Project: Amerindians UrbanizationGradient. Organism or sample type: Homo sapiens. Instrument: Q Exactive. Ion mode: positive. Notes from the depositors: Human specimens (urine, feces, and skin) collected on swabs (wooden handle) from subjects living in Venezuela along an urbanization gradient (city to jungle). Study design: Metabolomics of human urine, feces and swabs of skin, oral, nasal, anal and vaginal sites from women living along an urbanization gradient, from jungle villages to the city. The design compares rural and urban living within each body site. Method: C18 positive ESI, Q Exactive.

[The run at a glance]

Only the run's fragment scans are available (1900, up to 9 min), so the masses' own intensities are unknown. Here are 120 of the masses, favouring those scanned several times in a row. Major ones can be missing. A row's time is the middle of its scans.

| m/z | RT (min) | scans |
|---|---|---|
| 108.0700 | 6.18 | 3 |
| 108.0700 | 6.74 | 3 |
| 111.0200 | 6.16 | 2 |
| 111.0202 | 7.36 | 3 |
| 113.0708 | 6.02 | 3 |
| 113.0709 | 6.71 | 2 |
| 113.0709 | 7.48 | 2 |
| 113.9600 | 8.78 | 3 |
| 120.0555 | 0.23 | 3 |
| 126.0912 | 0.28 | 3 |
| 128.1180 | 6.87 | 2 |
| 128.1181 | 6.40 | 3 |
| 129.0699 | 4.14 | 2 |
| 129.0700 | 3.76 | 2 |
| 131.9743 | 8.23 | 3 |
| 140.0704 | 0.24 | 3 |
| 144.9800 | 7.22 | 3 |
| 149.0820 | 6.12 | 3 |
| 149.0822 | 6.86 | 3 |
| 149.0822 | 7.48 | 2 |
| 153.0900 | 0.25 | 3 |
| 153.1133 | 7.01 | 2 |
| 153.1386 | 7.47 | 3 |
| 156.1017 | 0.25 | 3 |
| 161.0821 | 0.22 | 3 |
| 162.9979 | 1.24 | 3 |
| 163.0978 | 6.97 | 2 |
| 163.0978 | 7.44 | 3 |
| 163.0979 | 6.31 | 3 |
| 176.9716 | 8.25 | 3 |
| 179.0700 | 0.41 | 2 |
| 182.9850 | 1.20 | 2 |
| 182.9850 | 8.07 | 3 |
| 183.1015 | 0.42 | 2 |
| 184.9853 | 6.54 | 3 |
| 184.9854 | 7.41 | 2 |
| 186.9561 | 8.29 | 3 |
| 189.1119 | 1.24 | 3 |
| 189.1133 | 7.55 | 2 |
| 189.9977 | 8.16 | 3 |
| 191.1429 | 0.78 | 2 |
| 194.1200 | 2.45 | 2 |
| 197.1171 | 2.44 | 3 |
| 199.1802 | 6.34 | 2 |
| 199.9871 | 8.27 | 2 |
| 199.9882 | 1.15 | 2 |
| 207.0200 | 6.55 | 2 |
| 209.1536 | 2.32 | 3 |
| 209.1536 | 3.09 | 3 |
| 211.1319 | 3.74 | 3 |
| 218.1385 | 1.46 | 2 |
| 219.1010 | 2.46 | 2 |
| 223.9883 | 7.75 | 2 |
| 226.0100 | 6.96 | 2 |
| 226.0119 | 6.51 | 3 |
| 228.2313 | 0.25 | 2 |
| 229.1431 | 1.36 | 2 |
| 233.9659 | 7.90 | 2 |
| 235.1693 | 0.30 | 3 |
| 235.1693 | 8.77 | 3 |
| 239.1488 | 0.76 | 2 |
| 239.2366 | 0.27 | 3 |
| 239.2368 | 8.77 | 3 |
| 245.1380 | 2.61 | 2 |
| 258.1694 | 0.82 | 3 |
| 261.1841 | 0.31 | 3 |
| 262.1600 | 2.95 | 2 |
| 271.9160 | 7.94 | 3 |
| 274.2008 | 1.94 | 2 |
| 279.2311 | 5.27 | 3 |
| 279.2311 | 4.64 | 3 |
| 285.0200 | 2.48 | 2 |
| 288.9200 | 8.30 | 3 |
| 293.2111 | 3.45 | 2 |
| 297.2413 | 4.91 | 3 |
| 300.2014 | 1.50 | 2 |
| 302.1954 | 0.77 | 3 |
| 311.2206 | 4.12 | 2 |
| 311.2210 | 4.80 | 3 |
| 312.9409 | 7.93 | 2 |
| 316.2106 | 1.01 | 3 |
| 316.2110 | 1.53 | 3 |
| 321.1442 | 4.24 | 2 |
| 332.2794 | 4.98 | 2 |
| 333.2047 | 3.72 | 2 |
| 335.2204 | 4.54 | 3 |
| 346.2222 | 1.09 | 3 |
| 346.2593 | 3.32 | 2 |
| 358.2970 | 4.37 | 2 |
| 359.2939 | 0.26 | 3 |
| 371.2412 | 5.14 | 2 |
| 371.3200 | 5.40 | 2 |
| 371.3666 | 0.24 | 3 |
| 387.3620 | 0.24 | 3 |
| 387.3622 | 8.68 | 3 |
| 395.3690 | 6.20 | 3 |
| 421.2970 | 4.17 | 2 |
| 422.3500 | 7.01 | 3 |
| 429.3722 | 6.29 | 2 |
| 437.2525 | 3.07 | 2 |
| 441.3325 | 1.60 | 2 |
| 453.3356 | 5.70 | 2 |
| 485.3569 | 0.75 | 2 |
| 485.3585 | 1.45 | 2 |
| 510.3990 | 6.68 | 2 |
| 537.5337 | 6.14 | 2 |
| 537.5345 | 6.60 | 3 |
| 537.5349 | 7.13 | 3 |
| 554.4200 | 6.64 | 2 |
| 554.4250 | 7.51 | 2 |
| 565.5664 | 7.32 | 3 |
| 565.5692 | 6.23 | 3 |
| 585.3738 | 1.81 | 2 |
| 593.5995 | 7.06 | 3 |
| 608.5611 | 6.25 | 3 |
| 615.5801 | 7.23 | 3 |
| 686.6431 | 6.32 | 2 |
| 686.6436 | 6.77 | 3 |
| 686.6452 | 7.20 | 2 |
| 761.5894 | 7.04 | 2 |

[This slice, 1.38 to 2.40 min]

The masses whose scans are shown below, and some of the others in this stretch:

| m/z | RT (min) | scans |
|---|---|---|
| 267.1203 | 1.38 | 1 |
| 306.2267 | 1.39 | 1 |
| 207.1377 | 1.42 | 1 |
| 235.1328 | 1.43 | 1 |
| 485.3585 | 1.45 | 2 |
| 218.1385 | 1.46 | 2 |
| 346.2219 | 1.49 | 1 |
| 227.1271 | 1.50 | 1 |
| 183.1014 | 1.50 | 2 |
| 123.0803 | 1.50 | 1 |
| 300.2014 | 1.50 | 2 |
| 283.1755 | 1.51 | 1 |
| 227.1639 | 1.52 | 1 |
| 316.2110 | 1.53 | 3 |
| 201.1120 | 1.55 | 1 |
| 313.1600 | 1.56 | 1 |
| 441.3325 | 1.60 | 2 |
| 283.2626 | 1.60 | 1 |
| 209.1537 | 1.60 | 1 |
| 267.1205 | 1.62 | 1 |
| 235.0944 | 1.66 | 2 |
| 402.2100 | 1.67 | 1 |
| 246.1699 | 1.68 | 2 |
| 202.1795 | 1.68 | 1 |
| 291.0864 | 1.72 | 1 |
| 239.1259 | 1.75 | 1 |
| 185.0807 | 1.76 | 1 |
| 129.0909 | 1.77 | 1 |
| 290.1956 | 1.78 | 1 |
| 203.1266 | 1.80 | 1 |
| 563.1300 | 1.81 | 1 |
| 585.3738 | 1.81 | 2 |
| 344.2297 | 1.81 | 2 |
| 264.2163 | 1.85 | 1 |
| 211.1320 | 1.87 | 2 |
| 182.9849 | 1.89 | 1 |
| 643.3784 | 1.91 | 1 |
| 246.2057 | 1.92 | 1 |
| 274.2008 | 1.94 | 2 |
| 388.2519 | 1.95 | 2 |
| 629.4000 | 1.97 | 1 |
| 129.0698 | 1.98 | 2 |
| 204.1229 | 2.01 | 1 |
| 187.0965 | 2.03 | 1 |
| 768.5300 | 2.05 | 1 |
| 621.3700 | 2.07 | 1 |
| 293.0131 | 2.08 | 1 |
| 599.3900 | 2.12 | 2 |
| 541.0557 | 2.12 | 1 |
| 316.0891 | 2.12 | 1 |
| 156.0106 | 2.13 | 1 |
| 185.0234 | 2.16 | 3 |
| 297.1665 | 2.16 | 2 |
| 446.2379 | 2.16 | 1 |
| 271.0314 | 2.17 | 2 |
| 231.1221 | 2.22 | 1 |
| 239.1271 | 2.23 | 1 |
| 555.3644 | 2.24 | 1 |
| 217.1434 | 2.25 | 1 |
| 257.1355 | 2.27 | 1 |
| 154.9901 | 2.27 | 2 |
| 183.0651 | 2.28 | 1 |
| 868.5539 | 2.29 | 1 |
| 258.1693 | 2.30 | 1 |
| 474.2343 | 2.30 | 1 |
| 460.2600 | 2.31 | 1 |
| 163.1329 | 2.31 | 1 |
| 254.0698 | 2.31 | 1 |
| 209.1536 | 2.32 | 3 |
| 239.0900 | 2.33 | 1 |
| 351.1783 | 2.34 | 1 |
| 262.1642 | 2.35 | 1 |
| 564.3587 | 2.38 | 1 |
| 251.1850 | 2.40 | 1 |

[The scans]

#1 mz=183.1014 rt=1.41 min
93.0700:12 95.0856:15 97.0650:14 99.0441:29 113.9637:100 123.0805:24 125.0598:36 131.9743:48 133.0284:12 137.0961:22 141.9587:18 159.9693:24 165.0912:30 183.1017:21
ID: C10H15O3+; most likely C10H14O3 as [M+H]+. No structure assigned.

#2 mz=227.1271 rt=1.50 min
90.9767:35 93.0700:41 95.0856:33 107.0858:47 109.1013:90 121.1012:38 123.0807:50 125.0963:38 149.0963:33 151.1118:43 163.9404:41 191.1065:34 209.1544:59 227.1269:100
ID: C12H19O4+; most likely C12H18O4 as [M+H]+. No structure assigned.
Peak formulas, by exact mass:
- 93.0700 C7H9+ loss of C5H10O4
- 95.0856 C7H11+ loss of C5H8O4
- 107.0858 C8H11+ loss of C4H8O4
- 109.1013 C8H13+ loss of C4H6O4
- 123.0807 C8H11O+ loss of C4H8O3
- 125.0963 C8H13O+ loss of C4H6O3
- 149.0963 C10H13O+ loss of C2H6O3
- 151.1118 C10H15O+ loss of C2H4O3
- 191.1065 C12H15O2+ loss of 2 H2O
- 227.1269 precursor

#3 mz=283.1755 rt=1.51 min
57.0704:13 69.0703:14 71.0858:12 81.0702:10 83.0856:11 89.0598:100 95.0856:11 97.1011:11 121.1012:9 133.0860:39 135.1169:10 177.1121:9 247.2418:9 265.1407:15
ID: Hexaethylene glycol, OCCOCCOCCOCCOCCOCCO; C12H26O7, [M+H]+. No standard was run.
Peak formulas, by exact mass:
- 57.0704 C4H9+
- 69.0703 C5H9+
- 71.0858 C5H11+
- 81.0702 C6H9+
- 83.0856 C6H11+
- 89.0598 C4H9O2+ (piece *CCOCCO)
- 95.0856 C7H11+
- 97.1011 C7H13+
- 133.0860 C6H13O3+ (piece *CCOCCOCCO)
- 135.1169 C10H15+
- 177.1121 C8H17O4+ (piece *CCOCCOCCOCCO)
Candidates for C12H26O7 [M+H]+, with the chance of each:
- 0.91 Hexaethylene glycol, OCCOCCOCCOCCOCCOCCO
- 0.09 other

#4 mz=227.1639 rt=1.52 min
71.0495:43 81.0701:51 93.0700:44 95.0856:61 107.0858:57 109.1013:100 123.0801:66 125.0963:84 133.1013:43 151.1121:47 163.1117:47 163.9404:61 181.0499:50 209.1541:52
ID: C13H23O3+; most likely C13H22O3 as [M+H]+. No structure assigned.
Peak formulas, by exact mass:
- 71.0495 C4H7O+ loss of C9H16O2
- 81.0701 C6H9+ loss of C7H14O3
- 93.0700 C7H9+ loss of C6H14O3
- 95.0856 C7H11+ loss of C6H12O3
- 107.0858 C8H11+ loss of C5H12O3
- 109.1013 C8H13+ loss of C5H10O3
- 123.0801 C8H11O+ loss of C5H12O2
- 125.0963 C8H13O+ loss of C5H10O2
- 133.1013 C10H13+
- 151.1121 C10H15O+ loss of C3H8O2
- 163.1117 C11H15O+
- 209.1541 C13H21O2+ loss of H2O

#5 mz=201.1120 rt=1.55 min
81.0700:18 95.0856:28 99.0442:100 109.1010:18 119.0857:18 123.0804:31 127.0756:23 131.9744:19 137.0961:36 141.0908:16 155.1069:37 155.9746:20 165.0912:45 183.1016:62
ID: Ion formula C10H17O4+; adduct and structure open.
Peak formulas, by exact mass:
- 81.0700 C6H9+ loss of C4H8O4
- 95.0856 C7H11+ loss of C3H6O4
- 99.0442 C5H7O2+ loss of C5H10O2
- 109.1010 C8H13+ loss of C2H4O4
- 119.0857 C9H11+
- 123.0804 C8H11O+ loss of C2H6O3
- 127.0756 C7H11O2+ loss of C3H6O2
- 137.0961 C9H13O+ loss of CH2O2 + H2O
- 141.0908 C8H13O2+ loss of C2H4O2
- 155.1069 C9H15O2+ loss of CH2O2
- 165.0912 C10H13O2+ loss of 2 H2O
- 183.1016 C10H15O3+ loss of H2O

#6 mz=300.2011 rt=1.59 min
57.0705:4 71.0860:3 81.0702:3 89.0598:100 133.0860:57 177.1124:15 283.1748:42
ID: Appears at about the same time as scan 3, and together they fit one molecule, C12H26O7, as [M+H]+ there and [M+NH4]+ here. Hexaethylene glycol, OCCOCCOCCOCCOCCOCCO; C12H26O7, [M+NH4]+. No standard was run.
Peak formulas, by exact mass:
- 89.0598 C4H9O2+ (piece *CCOCCO)
- 133.0860 C6H13O3+ (piece *CCOCCOCCO)
- 283.1748 C12H27O7+ loss of NH3
Candidates for C12H26O7 [M+NH4]+, with the chance of each:
- 0.93 Hexaethylene glycol, OCCOCCOCCOCCOCCOCCO
- 0.07 other

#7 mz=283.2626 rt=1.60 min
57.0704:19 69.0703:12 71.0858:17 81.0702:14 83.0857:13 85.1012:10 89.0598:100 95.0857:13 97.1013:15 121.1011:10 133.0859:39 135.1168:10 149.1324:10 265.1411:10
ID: Ion formula C18H35O2+; adduct and structure open.
Peak formulas, by exact mass:
- 57.0704 C4H9+
- 69.0703 C5H9+
- 71.0858 C5H11+
- 81.0702 C6H9+
- 83.0857 C6H11+
- 85.1012 C6H13+ loss of C12H22O2
- 95.0857 C7H11+ loss of C11H24O2
- 97.1013 C7H13+ loss of C11H22O2
- 135.1168 C10H15+
- 149.1324 C11H17+

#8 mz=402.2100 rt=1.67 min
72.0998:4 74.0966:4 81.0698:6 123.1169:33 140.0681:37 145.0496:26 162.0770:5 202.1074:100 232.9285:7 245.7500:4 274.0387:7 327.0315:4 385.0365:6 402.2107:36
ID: C19H32NO8+; most likely C19H31NO8 as [M+H]+. No structure assigned.
Peak formulas, by exact mass:
- 81.0698 C6H9+
- 123.1169 C9H15+
- 145.0496 C6H9O4+
- 162.0770 C6H12NO4+
- 202.1074 C9H16NO4+
- 402.2107 precursor
Candidates for C19H31NO8 [M+H]+, with the chance of each:
- 0.22 CC1(C)CC(OC(=O)CCC(=O)O)CC(C)(C)N1CCOC(=O)CCC(=O)O (in silico)
- 0.78 other

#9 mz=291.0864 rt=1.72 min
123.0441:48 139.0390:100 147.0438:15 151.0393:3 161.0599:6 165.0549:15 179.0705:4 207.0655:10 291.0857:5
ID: [M+H]+ of epicatechin (C15H14O6); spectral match. Oc1cc(O)c2c(c1)OC(c1ccc(O)c(O)c1)C(O)C2 The spectrum does not separate it from 3`,4,4`,5,7-Pentahydroxyflavan (Oc1cc(O)c2c(c1)OC(c1ccc(O)c(O)c1)CC2O).
Peak formulas, by exact mass:
- 123.0441 C7H7O2+ loss of C8H8O4
- 139.0390 C7H7O3+ loss of C8H8O3
- 147.0438 C9H7O2+ loss of C6H8O4
- 151.0393 C8H7O3+ loss of C7H8O3
- 161.0599 C10H9O2+ loss of C5H6O4
- 165.0549 C9H9O3+ loss of C6H6O3
- 179.0705 C10H11O3+ loss of C5H4O3
- 207.0655 C11H11O4+ loss of C4H4O2
- 291.0857 precursor

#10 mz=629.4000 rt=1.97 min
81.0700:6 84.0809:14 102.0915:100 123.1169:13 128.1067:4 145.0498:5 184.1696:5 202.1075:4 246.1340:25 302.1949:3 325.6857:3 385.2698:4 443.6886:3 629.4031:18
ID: Best ion formula, uncertain: C32H57N2O10+.
Peak formulas, by exact mass:
- 81.0700 C6H9+
- 84.0809 C5H10N+
- 102.0915 C5H12NO+
- 123.1169 C9H15+
- 128.1067 C7H14NO+
- 145.0498 C6H9O4+
- 184.1696 C11H22NO+
- 202.1075 C9H16NO4+
- 246.1340 C11H20NO5+
- 385.2698 C20H37N2O5+
- 629.4031 precursor
Candidates for C32H56N2O10 [M+H]+, with the chance of each:
- 0.14 CC1(C)CC(OC(=O)CCC(=O)OCCOC(=O)CCC(=O)OC2CC(C)(C)N(CCO)C(C)(C)C2)CC(C)(C)N1CCO (in silico)
- 0.86 other

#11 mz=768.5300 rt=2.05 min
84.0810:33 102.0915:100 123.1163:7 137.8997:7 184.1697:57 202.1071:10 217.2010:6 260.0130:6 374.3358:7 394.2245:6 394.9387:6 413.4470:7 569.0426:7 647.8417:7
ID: By mass alone: 123.1163 C9H15+, 84.0810 C5H10N+. Often a marker: 84.0810 (lysine or pipecolate immonium); isomers are possible.

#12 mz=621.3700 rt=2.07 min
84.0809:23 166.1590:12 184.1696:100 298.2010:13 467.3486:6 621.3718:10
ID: By mass alone: 166.1590 C11H20N+, 84.0809 C5H10N+. Often a marker: 84.0809 (lysine or pipecolate immonium); isomers are possible.

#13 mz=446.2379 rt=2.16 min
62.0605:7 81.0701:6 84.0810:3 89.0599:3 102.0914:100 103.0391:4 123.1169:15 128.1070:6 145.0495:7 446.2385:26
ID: Best ion formula, uncertain: C21H36NO9+.
Peak formulas, by exact mass:
- 62.0605 C2H8NO+
- 81.0701 C6H9+
- 102.0914 C5H12NO+
- 123.1169 C9H15+
- 128.1070 C7H14NO+
- 145.0495 C6H9O4+
- 446.2385 precursor
Candidates for C21H35NO9 [M+H]+, with the chance of each:
- 0.21 CC1(C)CC(OC(=O)CCC(=O)OCCOC(=O)CCC(=O)O)CC(C)(C)N1CCO (in silico)
- 0.79 other

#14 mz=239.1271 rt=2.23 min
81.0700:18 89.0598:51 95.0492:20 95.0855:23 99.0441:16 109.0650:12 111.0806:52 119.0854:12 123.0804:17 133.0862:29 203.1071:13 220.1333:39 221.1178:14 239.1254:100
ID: Mass differences fit H2O to 221.1178, 2 H2O to 203.1071. By mass alone: 119.0854 C9H11+, 95.0855 C7H11+, 89.0598 C4H9O2+, 81.0700 C6H9+. Often a marker: 89.0598 (polyethylene glycol unit); isomers are possible.

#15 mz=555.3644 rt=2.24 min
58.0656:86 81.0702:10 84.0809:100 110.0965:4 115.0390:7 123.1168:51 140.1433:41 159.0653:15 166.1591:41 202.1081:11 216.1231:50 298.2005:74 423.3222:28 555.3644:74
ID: C29H51N2O8+; most likely C29H50N2O8 as [M+H]+. No structure assigned.
Peak formulas, by exact mass:
- 58.0656 C3H8N+
- 81.0702 C6H9+
- 84.0809 C5H10N+
- 110.0965 C7H12N+
- 115.0390 C5H7O3+
- 123.1168 C9H15+
- 140.1433 C9H18N+
- 159.0653 C7H11O4+
- 166.1591 C11H20N+
- 202.1081 C9H16NO4+
- 216.1231 C10H18NO4+
- 298.2005 C16H28NO4+
- 423.3222 C24H43N2O4+ loss of C5H8O4
- 555.3644 precursor

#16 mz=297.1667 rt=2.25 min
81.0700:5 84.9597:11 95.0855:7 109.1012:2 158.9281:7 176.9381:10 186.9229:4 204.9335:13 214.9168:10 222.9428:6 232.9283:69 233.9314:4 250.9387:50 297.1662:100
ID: Reads as inorganic or metal-containing ion.

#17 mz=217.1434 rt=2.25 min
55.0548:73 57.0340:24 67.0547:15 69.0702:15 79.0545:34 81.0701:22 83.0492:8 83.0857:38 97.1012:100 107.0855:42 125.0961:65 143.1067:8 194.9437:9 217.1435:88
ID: Tentatively the lipid MG 8:0;O (C11H22O5, [M+H-H2O]+).
Peak formulas, by exact mass:
- 55.0548 C4H7+ loss of C7H14O4
- 57.0340 C3H5O+ loss of C8H16O3
- 67.0547 C5H7+ loss of C6H14O4
- 69.0702 C5H9+ loss of C6H12O4
- 79.0545 C6H7+
- 81.0701 C6H9+ loss of C5H12O4
- 83.0492 C5H7O+ loss of C6H14O3
- 83.0857 C6H11+ loss of C5H10O4
- 97.1012 C7H13+ loss of C4H8O4
- 107.0855 C8H11+
- 125.0961 C8H13O+ loss of C3H8O3
- 143.1067 C8H15O2+ loss of C3H6O2
- 217.1435 precursor

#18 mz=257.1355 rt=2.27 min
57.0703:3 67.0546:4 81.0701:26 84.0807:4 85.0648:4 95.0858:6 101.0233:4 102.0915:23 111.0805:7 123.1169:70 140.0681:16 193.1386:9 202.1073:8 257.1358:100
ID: C11H22NaO5+; most likely C11H22O5 as [M+Na]+. No structure assigned. Another ion of the same compound would help confirm this.
Peak formulas, by exact mass:
- 57.0703 C4H9+
- 67.0546 C5H7+
- 81.0701 C6H9+
- 85.0648 C5H9O+ loss of C6H13NaO4
- 95.0858 C7H11+
- 101.0233 C4H5O3+
- 111.0805 C7H11O+
- 123.1169 C9H15+
- 257.1358 precursor

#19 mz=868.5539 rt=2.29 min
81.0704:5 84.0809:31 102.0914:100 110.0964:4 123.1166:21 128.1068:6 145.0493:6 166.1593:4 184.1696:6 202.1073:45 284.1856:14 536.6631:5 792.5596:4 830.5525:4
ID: By mass alone: 123.1166 C9H15+, 84.0809 C5H10N+, 81.0704 C6H9+. Often a marker: 84.0809 (lysine or pipecolate immonium); isomers are possible.

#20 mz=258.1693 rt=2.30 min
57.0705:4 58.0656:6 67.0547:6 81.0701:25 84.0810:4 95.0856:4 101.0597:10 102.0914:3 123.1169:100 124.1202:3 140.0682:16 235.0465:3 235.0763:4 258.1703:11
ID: C13H24NO4+; most likely C13H20O4 as [M+NH4]+. No structure assigned.
Peak formulas, by exact mass:
- 67.0547 C5H7+ loss of C8H17NO4
- 81.0701 C6H9+ loss of C7H15NO4
- 95.0856 C7H11+ loss of C6H13NO4
- 101.0597 C5H9O2+ loss of C8H15NO2
- 123.1169 C9H15+ loss of C4H9NO4
- 258.1703 precursor

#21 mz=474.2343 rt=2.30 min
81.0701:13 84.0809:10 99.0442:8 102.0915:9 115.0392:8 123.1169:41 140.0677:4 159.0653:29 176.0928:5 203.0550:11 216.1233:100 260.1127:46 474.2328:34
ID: Best ion formula, uncertain: C22H36NO10+.
Peak formulas, by exact mass:
- 81.0701 C6H9+
- 84.0809 C5H10N+
- 99.0442 C5H7O2+
- 102.0915 C5H12NO+
- 115.0392 C5H7O3+
- 123.1169 C9H15+
- 159.0653 C7H11O4+
- 176.0928 C7H14NO4+
- 203.0550 C8H11O6+
- 216.1233 C10H18NO4+
- 260.1127 C11H18NO6+
- 474.2328 precursor

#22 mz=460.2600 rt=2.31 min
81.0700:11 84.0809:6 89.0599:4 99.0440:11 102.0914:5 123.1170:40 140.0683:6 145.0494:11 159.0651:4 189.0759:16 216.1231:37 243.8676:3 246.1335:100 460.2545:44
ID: By mass alone: 123.1170 C9H15+, 84.0809 C5H10N+, 81.0700 C6H9+.

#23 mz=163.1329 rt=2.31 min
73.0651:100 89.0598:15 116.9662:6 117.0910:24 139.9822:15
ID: [M+H]+ of C8H18O3, probably Diethylene glycol diethyl ether, CCOCCOCCOCC.
Peak formulas, by exact mass:
- 73.0651 C4H9O+ (piece *CCOCC)
- 89.0598 C4H9O2+ (piece *OCCOCC)
- 117.0910 C6H13O2+ loss of C2H6O
Candidates for C8H18O3 [M+H]+, with the chance of each:
- 0.78 Diethylene glycol diethyl ether, CCOCCOCCOCC
- 0.22 other

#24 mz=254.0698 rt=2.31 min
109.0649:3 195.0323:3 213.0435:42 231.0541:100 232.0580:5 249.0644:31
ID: Reads as metal adduct ion.

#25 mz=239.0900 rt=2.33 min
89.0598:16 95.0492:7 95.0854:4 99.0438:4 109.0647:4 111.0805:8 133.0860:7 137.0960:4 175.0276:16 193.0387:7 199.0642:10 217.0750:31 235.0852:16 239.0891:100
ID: By mass alone: 95.0854 C7H11+, 89.0598 C4H9O2+. Often a marker: 89.0598 (polyethylene glycol unit); isomers are possible.

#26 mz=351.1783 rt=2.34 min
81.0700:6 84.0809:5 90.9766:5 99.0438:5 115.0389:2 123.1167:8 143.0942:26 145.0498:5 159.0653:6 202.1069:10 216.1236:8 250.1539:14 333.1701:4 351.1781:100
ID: By mass alone: 123.1167 C9H15+, 115.0389 C5H7O3+, 84.0809 C5H10N+, 81.0700 C6H9+. Often a marker: 84.0809 (lysine or pipecolate immonium); isomers are possible.

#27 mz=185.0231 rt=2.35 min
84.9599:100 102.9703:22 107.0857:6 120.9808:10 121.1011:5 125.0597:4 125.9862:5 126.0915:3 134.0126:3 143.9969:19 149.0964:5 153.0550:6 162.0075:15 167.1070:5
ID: Probably not a sample metabolite as such: calcium adduct ion, CaC5H9N2O3+.

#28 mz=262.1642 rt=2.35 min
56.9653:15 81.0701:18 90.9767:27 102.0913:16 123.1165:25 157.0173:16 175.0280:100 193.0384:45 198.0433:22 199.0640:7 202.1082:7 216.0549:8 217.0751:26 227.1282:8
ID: By mass alone: 123.1165 C9H15+, 81.0701 C6H9+.

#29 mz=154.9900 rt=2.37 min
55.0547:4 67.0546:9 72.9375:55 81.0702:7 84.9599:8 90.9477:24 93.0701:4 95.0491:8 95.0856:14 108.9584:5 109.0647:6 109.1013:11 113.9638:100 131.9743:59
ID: Reads as inorganic or metal-containing ion.

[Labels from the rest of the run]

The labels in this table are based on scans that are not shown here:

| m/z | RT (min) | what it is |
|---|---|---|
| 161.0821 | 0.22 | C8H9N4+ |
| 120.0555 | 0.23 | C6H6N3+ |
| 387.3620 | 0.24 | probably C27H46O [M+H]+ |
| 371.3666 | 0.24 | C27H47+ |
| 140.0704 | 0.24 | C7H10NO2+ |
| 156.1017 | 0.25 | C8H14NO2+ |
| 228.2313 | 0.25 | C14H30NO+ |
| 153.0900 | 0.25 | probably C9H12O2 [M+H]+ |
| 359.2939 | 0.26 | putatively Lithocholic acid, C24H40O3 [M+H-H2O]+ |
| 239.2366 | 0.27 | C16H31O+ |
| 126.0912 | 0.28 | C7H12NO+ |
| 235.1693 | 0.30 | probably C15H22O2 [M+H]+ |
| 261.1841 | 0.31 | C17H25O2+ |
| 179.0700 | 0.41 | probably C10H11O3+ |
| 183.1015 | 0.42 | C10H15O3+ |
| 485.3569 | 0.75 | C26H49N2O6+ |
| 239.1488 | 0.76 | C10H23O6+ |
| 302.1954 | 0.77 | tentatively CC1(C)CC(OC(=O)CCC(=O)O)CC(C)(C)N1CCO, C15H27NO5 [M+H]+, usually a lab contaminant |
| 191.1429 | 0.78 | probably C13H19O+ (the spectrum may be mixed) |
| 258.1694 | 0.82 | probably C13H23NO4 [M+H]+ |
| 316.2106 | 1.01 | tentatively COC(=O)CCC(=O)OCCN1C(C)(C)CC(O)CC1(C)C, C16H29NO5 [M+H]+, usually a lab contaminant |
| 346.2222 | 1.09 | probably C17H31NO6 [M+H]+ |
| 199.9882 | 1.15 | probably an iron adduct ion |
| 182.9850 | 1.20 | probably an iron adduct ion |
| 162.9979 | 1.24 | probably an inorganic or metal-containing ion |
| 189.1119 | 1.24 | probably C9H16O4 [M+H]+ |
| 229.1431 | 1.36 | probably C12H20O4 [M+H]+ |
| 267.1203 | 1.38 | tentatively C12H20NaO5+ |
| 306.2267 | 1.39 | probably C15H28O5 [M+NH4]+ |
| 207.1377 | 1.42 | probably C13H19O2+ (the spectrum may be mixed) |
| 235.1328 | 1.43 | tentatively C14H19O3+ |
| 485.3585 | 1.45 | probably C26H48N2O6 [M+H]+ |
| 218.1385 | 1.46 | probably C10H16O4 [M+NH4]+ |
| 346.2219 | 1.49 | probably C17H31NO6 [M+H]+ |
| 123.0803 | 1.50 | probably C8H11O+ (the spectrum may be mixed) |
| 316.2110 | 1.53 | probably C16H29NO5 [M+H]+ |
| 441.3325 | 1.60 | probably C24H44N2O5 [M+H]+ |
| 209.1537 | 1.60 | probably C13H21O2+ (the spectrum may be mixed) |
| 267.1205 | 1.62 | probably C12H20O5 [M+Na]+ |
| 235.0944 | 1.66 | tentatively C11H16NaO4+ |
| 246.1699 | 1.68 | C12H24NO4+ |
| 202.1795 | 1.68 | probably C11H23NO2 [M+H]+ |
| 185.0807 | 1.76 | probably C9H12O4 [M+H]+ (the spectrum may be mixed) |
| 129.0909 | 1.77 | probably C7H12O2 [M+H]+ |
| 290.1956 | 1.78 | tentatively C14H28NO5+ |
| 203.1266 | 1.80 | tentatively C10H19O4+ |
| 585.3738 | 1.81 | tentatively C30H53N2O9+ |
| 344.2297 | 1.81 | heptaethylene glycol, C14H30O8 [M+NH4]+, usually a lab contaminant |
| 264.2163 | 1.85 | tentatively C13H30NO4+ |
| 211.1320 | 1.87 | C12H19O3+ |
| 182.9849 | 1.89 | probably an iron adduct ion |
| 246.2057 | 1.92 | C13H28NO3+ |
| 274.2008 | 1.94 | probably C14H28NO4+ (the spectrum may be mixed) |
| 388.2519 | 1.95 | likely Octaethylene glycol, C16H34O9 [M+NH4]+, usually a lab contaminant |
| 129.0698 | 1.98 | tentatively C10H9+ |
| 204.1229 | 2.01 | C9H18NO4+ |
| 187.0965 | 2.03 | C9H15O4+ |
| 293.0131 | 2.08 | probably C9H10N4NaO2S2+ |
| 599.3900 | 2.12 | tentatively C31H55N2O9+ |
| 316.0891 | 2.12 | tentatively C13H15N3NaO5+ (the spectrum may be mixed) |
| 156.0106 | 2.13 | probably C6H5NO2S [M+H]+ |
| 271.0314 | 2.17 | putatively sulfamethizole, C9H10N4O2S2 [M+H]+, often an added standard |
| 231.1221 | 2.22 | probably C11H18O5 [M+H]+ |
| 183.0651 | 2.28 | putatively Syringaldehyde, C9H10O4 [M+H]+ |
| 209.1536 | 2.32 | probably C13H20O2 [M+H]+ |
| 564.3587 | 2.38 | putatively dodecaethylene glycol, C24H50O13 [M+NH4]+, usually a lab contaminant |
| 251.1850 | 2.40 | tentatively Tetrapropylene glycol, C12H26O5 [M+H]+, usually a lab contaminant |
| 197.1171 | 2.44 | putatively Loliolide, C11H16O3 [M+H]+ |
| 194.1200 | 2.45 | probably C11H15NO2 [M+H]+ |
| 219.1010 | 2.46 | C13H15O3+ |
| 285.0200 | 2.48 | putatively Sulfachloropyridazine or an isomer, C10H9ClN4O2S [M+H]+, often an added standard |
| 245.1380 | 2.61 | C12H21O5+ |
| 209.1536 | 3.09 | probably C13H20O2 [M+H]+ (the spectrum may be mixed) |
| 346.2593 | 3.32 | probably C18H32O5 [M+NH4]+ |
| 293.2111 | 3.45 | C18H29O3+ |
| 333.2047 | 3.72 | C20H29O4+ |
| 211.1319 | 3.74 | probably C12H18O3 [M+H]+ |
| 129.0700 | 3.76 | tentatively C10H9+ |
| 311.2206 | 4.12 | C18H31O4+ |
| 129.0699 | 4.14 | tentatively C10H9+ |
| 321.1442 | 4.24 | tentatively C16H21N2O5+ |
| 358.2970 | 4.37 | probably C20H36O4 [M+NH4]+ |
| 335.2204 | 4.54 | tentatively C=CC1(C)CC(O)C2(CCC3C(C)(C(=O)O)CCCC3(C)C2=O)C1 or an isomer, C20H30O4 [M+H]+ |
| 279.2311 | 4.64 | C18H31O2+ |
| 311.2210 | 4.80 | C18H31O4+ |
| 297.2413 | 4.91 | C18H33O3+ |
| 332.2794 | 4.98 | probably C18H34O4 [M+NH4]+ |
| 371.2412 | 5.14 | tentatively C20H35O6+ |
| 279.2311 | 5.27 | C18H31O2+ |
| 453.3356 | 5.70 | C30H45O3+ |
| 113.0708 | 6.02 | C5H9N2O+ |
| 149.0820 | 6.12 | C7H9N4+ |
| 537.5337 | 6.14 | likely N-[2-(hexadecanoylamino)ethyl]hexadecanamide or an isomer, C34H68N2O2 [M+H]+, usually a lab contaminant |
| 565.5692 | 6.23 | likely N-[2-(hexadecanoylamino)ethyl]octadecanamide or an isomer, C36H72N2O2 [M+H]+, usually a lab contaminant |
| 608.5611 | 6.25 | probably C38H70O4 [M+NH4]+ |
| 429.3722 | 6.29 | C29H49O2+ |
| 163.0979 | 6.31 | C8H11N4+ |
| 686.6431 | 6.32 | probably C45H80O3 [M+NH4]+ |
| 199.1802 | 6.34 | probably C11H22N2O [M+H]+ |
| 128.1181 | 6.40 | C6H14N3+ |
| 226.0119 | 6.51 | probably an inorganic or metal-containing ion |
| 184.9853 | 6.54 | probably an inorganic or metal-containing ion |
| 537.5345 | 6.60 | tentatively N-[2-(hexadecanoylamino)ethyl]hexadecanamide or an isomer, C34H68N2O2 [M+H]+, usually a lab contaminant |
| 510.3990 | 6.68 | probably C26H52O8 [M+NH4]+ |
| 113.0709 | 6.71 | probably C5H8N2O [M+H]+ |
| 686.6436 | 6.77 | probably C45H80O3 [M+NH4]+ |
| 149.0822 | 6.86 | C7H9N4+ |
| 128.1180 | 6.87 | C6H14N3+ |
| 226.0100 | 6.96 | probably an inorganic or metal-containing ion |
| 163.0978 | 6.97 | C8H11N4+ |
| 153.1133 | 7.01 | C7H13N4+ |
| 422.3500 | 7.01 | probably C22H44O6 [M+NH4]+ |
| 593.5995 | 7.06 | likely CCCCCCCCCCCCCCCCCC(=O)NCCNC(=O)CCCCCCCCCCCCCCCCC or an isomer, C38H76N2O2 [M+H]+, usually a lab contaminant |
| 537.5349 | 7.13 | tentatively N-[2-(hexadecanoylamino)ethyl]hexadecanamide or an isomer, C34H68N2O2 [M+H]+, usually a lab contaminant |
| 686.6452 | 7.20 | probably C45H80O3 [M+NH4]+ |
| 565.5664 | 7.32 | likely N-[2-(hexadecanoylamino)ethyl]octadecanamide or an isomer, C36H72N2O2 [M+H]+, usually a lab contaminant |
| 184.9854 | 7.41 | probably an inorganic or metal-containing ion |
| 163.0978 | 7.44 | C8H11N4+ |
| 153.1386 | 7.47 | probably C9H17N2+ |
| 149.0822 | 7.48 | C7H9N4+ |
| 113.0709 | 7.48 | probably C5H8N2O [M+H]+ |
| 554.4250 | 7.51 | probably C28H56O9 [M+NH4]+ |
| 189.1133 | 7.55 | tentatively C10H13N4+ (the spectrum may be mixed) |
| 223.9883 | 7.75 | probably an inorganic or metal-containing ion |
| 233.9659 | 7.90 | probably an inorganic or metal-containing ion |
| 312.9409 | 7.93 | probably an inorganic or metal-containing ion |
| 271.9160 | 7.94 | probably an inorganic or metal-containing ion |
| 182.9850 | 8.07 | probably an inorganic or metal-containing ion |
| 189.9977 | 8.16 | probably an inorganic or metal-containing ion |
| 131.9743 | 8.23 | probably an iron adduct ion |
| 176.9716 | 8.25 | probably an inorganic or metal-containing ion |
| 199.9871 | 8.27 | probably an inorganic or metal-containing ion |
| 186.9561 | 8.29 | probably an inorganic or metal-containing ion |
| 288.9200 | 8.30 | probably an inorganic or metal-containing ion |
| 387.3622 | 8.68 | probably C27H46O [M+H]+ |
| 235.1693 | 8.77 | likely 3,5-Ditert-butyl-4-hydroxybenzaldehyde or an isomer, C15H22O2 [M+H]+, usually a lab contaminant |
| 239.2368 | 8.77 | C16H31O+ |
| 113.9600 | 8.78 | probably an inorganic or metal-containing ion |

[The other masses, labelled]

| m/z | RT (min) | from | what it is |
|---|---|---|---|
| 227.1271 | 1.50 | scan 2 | probably C12H18O4 [M+H]+ |
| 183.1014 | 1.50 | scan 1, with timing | probably [M+H-H2O]+ of the molecule that gives 218.1385 (C10H16O4) |
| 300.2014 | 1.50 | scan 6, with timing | probably [M+NH4]+ of the molecule that gives 283.1755 (Hexaethylene glycol), usually a lab contaminant |
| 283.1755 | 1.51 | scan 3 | Hexaethylene glycol, C12H26O7 [M+H]+, usually a lab contaminant |
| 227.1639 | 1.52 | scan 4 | probably C13H22O3 [M+H]+ |
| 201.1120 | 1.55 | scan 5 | C10H17O4+ |
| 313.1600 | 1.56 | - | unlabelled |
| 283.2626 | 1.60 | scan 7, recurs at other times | C18H35O2+ (perhaps background, or a peak's tail) |
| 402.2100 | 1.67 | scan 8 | probably C19H31NO8 [M+H]+ |
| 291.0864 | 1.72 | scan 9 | putatively epicatechin or an isomer, C15H14O6 [M+H]+ |
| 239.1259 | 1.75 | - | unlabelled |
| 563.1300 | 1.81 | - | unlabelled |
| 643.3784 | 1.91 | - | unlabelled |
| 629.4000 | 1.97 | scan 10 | tentatively C32H57N2O10+ |
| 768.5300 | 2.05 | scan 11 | unlabelled |
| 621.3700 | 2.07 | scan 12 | unlabelled |
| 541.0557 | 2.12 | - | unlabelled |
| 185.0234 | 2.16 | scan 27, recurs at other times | probably a calcium adduct ion (perhaps background, or a peak's tail) |
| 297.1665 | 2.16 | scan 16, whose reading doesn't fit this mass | unlabelled |
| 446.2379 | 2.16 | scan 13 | tentatively C21H36NO9+ |
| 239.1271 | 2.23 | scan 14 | unlabelled |
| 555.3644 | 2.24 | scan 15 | probably C29H50N2O8 [M+H]+ |
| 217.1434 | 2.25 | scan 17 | tentatively MG 8:0;O, C11H22O5 [M+H-H2O]+ |
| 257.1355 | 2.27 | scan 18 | probably C11H22O5 [M+Na]+ |
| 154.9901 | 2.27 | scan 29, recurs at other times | probably an inorganic or metal-containing ion (perhaps background, or a peak's tail) |
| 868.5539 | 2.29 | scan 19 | unlabelled |
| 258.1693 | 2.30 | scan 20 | probably C13H20O4 [M+NH4]+ |
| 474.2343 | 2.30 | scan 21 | tentatively C22H36NO10+ |
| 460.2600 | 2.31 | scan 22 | unlabelled |
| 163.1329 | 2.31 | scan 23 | likely Diethylene glycol diethyl ether, C8H18O3 [M+H]+, usually a lab contaminant |
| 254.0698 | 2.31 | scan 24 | probably a metal adduct ion |
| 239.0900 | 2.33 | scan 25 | unlabelled |
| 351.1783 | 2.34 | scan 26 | unlabelled |
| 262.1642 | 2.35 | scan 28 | unlabelled |
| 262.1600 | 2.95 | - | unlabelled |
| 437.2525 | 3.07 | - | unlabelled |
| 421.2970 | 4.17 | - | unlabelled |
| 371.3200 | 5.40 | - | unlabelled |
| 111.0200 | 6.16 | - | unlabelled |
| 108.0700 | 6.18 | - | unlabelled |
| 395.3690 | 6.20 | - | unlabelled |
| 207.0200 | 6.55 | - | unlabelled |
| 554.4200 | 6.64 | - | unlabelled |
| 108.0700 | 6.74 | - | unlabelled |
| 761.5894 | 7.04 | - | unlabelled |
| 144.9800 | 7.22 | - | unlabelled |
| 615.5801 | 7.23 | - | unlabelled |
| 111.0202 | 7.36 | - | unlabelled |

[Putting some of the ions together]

- At 1.46 min, 2 masses probably come from one molecule, C10H16O4: 218.1385 [M+NH4]+ and 183.1014 [M+H-H2O]+.
- At 1.51 min, 2 masses probably come from one molecule, Hexaethylene glycol (C12H26O7), usually a lab contaminant: 283.1755 [M+H]+ and 300.2014 [M+NH4]+.